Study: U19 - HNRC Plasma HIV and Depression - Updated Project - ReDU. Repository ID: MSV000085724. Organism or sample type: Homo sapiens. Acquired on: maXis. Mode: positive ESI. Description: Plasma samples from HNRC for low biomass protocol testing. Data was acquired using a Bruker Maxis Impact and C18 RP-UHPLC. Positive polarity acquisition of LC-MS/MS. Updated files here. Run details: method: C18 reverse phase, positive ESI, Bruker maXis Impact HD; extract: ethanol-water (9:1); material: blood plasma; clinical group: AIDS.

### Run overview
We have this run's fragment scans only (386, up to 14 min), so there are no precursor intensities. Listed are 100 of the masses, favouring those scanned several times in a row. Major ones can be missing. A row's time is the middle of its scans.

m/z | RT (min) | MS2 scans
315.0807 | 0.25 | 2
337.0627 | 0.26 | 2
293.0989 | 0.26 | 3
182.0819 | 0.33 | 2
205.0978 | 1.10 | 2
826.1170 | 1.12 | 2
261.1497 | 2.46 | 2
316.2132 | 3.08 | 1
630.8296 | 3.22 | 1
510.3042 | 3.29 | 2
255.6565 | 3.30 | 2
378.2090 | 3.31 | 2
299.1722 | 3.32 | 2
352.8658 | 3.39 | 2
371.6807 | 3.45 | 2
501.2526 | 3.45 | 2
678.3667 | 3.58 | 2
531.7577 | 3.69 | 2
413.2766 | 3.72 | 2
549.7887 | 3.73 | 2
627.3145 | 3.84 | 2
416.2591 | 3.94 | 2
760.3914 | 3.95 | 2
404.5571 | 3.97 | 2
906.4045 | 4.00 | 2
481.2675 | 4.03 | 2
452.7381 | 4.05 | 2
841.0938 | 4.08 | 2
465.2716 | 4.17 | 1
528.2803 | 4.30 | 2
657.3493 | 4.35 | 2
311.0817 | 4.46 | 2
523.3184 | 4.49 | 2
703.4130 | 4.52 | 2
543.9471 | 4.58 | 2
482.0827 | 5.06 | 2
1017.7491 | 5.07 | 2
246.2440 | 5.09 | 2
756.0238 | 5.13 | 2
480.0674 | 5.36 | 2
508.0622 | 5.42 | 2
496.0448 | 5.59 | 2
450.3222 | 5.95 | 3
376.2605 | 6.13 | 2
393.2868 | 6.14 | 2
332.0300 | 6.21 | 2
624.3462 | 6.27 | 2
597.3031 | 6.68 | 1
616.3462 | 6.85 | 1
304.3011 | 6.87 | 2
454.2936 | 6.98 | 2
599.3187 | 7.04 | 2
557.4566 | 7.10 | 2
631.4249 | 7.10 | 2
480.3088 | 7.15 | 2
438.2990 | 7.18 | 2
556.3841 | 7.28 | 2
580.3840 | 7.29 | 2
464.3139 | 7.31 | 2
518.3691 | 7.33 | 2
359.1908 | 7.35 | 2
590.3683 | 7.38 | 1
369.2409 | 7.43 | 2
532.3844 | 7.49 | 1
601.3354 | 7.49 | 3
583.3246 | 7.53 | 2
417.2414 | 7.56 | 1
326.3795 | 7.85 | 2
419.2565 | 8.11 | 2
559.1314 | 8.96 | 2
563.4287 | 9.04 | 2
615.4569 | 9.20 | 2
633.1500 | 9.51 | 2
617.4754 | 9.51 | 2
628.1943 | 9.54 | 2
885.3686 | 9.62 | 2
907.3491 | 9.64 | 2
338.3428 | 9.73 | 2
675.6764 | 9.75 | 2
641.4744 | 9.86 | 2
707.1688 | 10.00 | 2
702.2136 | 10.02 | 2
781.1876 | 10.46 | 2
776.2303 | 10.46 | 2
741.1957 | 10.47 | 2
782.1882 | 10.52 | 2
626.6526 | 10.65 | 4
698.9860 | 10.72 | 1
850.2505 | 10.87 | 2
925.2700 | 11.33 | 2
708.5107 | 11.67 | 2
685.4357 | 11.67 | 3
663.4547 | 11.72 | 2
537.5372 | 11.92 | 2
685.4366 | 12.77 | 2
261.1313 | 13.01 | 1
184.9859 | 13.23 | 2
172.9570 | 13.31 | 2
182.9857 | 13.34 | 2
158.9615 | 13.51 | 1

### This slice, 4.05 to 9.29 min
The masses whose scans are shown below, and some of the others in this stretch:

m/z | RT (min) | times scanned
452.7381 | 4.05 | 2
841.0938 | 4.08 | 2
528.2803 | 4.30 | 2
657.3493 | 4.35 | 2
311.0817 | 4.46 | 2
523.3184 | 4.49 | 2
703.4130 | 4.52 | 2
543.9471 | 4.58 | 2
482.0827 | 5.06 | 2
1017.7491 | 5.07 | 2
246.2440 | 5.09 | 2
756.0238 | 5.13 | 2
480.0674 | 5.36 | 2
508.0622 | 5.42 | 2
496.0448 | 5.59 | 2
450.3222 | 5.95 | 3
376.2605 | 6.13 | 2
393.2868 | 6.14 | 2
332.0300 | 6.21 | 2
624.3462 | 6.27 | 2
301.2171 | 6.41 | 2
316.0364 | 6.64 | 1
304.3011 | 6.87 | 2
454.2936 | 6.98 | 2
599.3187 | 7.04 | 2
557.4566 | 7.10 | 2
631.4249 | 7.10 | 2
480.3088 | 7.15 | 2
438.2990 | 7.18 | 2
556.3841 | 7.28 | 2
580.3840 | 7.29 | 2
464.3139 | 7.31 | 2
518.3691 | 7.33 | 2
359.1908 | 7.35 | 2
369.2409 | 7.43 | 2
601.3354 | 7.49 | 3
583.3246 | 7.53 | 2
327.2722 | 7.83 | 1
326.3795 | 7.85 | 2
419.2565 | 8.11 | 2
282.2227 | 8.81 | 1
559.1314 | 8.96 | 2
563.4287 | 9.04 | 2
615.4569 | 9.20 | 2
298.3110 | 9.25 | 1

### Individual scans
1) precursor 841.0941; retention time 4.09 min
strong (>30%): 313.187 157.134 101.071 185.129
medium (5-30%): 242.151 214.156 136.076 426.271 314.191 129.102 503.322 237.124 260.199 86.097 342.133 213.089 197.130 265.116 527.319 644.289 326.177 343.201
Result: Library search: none. No confident formula. Low-mass fragments fit 157.134 C8H17N2O+, 136.076 C8H10NO+, 101.071 C4H9N2O+, 86.097 C5H12N+. Commonly read as 136.076 (tyrosine immonium), 86.097 (leucine or isoleucine immonium), though other structures fit.

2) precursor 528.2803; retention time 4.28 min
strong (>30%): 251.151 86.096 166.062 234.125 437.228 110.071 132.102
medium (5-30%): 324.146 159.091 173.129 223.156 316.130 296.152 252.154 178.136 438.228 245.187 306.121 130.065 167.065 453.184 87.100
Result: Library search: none. No confident formula. Low-mass fragments fit 132.102 C6H14NO2+, 130.065 C9H8N+, 110.071 C5H8N3+, 86.096 C5H12N+. Commonly read as 110.071 (histidine immonium), 86.096 (leucine or isoleucine immonium), though other structures fit.

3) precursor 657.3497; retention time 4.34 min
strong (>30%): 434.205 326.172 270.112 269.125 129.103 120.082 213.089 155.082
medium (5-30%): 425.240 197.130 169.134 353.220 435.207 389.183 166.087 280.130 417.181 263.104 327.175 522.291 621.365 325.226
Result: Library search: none. No confident formula. Low-mass fragments fit 169.134 C9H17N2O+, 155.082 C7H11N2O2+, 129.103 C6H13N2O+, 120.082 C8H10N+. Commonly read as 120.082 (phenylalanine immonium), though other structures fit.

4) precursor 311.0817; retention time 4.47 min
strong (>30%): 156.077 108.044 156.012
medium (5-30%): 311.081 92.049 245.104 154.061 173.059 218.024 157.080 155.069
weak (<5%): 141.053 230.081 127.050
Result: Likely Sulfadimethoxine, COc1cc(NS(=O)(=O)c2ccc(N)cc2)nc(OC)n1 (C12H14N4O4S, [M+H]+). Confidence 0.79. Class: Benzene and substituted derivatives.
Possible structures for C12H14N4O4S [M+H]+ (probability): Sulfadimethoxine, COc1cc(NS(=O)(=O)c2ccc(N)cc2)nc(OC)n1: 0.79; sulphamoprine, COc1cc(OC)nc(NS(=O)(=O)c2ccc(N)cc2)n1: 0.09; Sulfadoxine, COc1ncnc(NS(=O)(=O)c2ccc(N)cc2)c1OC: 0.05; none of these: 0.07

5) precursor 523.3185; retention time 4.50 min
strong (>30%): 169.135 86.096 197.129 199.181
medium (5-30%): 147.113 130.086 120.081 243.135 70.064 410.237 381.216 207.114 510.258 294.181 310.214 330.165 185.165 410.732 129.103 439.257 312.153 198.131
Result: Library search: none. No confident formula. Low-mass fragments fit 147.113 C6H15N2O2+, 130.086 C6H12NO2+, 129.103 C6H13N2O+, 120.081 C8H10N+, 86.096 C5H12N+. Commonly read as 120.081 (phenylalanine immonium), 86.096 (leucine or isoleucine immonium), though other structures fit.

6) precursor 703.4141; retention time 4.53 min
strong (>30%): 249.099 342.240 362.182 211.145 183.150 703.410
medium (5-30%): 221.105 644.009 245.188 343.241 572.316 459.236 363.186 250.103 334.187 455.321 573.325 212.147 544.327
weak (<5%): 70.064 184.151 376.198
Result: C34H55N8O8+; most likely C34H54N8O8 as [M+H]+. No structure assigned. Confidence 0.89. Class: Polypeptides.

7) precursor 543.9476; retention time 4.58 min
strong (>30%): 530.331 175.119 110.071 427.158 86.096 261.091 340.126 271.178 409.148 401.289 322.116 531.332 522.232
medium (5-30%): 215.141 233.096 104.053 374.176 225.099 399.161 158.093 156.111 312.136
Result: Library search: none. No confident formula. Low-mass fragments fit 86.096 C5H12N+. Commonly read as 86.096 (leucine or isoleucine immonium), though other structures fit.

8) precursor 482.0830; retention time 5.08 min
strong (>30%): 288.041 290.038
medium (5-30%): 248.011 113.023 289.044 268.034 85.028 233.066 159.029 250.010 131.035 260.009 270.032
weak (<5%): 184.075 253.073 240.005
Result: Tentative composition C19H20ClF3NO8+. Confidence 0.65.

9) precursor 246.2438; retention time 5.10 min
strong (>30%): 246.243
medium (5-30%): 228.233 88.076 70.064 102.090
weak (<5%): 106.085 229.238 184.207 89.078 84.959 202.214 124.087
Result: The ion is C14H32NO2+. A better scan would help confirm this. Confidence 0.98.

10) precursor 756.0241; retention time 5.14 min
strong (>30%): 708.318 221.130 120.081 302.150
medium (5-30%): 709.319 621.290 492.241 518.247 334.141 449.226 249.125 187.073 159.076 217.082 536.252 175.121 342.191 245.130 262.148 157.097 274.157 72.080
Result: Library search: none. No confident formula. Low-mass fragments fit 159.076 C6H11N2O3+, 120.081 C8H10N+, 72.080 C4H10N+. Commonly read as 120.081 (phenylalanine immonium), though other structures fit.

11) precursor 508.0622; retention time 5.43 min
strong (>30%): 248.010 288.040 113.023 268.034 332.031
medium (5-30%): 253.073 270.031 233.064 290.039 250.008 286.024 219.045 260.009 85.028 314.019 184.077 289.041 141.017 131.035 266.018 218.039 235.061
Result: C20H18ClF3NO9+; most likely C20H17ClF3NO9 as [M+H]+. No structure assigned. Confidence 0.89. Class: Organooxygen compounds.
Possible structures for C20H17ClF3NO9 [M+H]+ (probability): O=C1Nc2c(OC3OC(C(=O)O)C(O)C(O)C3O)cc(Cl)cc2C(C#CC2CC2)(C(F)(F)F)O1: 0.47; O=C1Nc2cc(OC3OC(C(=O)O)C(O)C(O)C3O)c(Cl)cc2C(C#CC2CC2)(C(F)(F)F)O1 (in silico): 0.03; none of these: 0.50

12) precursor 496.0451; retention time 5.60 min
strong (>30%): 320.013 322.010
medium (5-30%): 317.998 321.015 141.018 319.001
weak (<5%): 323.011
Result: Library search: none. No confident formula. Neutral losses: C6H8O6 to 320.013.

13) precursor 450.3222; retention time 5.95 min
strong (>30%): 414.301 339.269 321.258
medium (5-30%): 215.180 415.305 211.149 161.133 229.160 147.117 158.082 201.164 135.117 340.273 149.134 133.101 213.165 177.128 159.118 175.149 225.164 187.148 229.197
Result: Likely Glycoursodeoxycholic acid, CC(CCC(=O)NCC(=O)O)C1CCC2C3C(O)CC4CC(O)CCC4(C)C3CCC12C (C26H43NO5, [M+H]+). Confidence 0.82.
Possible structures for C26H43NO5 [M+H]+ (probability): Glycoursodeoxycholic acid, CC(CCC(=O)NCC(=O)O)C1CCC2C3C(O)CC4CC(O)CCC4(C)C3CCC12C: 0.82; glycodeoxycholic acid, CC(CCC(=O)NCC(=O)O)C1CCC2C3CCC4CC(O)CCC4(C)C3CC(O)C12C: 0.03; none of these: 0.15

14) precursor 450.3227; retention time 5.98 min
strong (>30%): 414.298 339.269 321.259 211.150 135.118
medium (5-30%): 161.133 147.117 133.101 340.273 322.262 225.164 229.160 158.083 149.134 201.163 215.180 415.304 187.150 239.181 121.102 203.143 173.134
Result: The ion is C26H44NO5+. Confidence 1.00. Class: Steroids and steroid derivatives.

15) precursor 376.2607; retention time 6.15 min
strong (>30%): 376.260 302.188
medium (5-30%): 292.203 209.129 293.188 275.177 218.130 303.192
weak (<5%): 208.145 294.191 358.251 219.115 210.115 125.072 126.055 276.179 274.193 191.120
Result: Likely CC(C)(C)C(=O)Nc1cc(NC(=O)C(C)(C)C)cc(NC(=O)C(C)(C)C)c1 (C21H33N3O3, [M+H]+). Confidence 0.71.
Possible structures for C21H33N3O3 [M+H]+ (probability): CC(C)(C)C(=O)Nc1cc(NC(=O)C(C)(C)C)cc(NC(=O)C(C)(C)C)c1: 0.71; none of these: 0.29

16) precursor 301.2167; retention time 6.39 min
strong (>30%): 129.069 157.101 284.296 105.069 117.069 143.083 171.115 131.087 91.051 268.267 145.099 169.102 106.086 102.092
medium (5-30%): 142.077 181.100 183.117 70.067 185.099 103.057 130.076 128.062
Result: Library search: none. No confident formula. Low-mass fragments fit 169.102 C13H13+, 157.101 C12H13+.

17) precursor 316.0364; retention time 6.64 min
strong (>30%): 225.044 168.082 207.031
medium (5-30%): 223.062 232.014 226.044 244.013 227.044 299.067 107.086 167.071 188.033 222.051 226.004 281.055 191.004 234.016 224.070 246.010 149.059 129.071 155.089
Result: Reads as siloxane background ion. Confidence 0.95.

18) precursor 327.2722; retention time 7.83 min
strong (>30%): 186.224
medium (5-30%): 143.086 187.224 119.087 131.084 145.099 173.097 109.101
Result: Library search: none. No confident formula. Low-mass fragments fit 109.101 C8H13+.

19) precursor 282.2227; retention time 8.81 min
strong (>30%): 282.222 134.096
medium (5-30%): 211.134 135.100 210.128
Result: Tentatively N-phenyl-4-(2,4,4-trimethylpentan-2-yl)aniline, CC(C)(C)CC(C)(C)c1ccc(Nc2ccccc2)cc1 (C20H27N, [M+H]+). Confidence 0.58. Class: Benzene and substituted derivatives.
Possible structures for C20H27N [M+H]+ (probability): N-phenyl-4-(2,4,4-trimethylpentan-2-yl)aniline, CC(C)(C)CC(C)(C)c1ccc(Nc2ccccc2)cc1: 0.58; DBDPA, CC(C)(C)c1ccc(Nc2ccc(C(C)(C)C)cc2)cc1: 0.10; 4-(2-methylheptan-2-yl)-N-phenylaniline, CCCCCC(C)(C)c1ccc(Nc2ccccc2)cc1: 0.06; none of these: 0.26

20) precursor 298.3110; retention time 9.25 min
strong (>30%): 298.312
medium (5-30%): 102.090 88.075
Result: The ion is C19H40NO+. A better scan would help confirm this.

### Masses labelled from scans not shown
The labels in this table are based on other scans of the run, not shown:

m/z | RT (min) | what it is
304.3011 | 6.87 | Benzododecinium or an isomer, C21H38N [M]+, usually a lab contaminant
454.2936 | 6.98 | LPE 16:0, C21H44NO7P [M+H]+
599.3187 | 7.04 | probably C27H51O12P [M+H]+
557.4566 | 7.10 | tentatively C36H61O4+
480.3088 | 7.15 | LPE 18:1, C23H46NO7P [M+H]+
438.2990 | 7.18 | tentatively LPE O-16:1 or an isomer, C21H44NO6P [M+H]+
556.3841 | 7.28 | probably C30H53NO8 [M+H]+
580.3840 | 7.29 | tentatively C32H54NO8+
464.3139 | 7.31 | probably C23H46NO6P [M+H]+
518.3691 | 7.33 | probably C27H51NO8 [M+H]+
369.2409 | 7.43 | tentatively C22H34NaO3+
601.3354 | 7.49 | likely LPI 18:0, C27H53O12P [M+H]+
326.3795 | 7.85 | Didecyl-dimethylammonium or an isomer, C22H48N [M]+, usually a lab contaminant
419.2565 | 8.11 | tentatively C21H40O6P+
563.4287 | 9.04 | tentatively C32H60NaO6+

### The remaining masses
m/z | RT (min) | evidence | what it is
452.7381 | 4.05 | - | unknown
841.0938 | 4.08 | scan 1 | unknown
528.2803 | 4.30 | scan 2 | unknown
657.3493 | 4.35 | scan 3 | unknown
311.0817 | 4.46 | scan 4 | likely Sulfadimethoxine, C12H14N4O4S [M+H]+, often an added standard
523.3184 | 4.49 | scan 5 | unknown
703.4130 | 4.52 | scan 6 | probably C34H54N8O8 [M+H]+
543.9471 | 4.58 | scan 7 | unknown
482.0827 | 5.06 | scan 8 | tentatively C19H20ClF3NO8+
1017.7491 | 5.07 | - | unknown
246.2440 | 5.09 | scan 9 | probably C14H32NO2+
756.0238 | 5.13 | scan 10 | unknown
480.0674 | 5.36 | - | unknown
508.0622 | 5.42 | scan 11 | probably C20H17ClF3NO9 [M+H]+
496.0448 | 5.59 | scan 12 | unknown
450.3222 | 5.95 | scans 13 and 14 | likely Glycoursodeoxycholic acid, C26H43NO5 [M+H]+
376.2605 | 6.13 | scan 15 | likely CC(C)(C)C(=O)Nc1cc(NC(=O)C(C)(C)C)cc(NC(=O)C(C)(C)C)c1, C21H33N3O3 [M+H]+, usually a lab contaminant
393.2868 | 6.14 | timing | probably [M+NH4]+ of the molecule that gives 376.2605 (C21H33N3O3), usually a lab contaminant
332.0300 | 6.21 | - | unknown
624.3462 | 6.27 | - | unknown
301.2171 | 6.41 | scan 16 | unknown
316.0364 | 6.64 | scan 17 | probably a siloxane background ion
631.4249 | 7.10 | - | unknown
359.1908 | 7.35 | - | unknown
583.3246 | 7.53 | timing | probably [M+H-H2O]+ of the molecule that gives 601.3354 (likely LPI 18:0)
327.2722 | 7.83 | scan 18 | unknown
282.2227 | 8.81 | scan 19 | tentatively N-phenyl-4-(2,4,4-trimethylpentan-2-yl)aniline, C20H27N [M+H]+, usually a lab contaminant
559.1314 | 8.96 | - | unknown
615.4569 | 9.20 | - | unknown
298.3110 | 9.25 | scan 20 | probably C19H40NO+

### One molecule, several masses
- At 6.13 min, 2 masses probably come from one molecule, likely CC(C)(C)C(=O)Nc1cc(NC(=O)C(C)(C)C)cc(NC(=O)C(C)(C)C)c1 (C21H33N3O3), usually a lab contaminant: 376.2605 [M+H]+ and 393.2868 [M+NH4]+.
- At 7.49 min, 2 masses probably come from one molecule, likely LPI 18:0 (C27H53O12P): 601.3354 [M+H]+ and 583.3246 [M+H-H2O]+.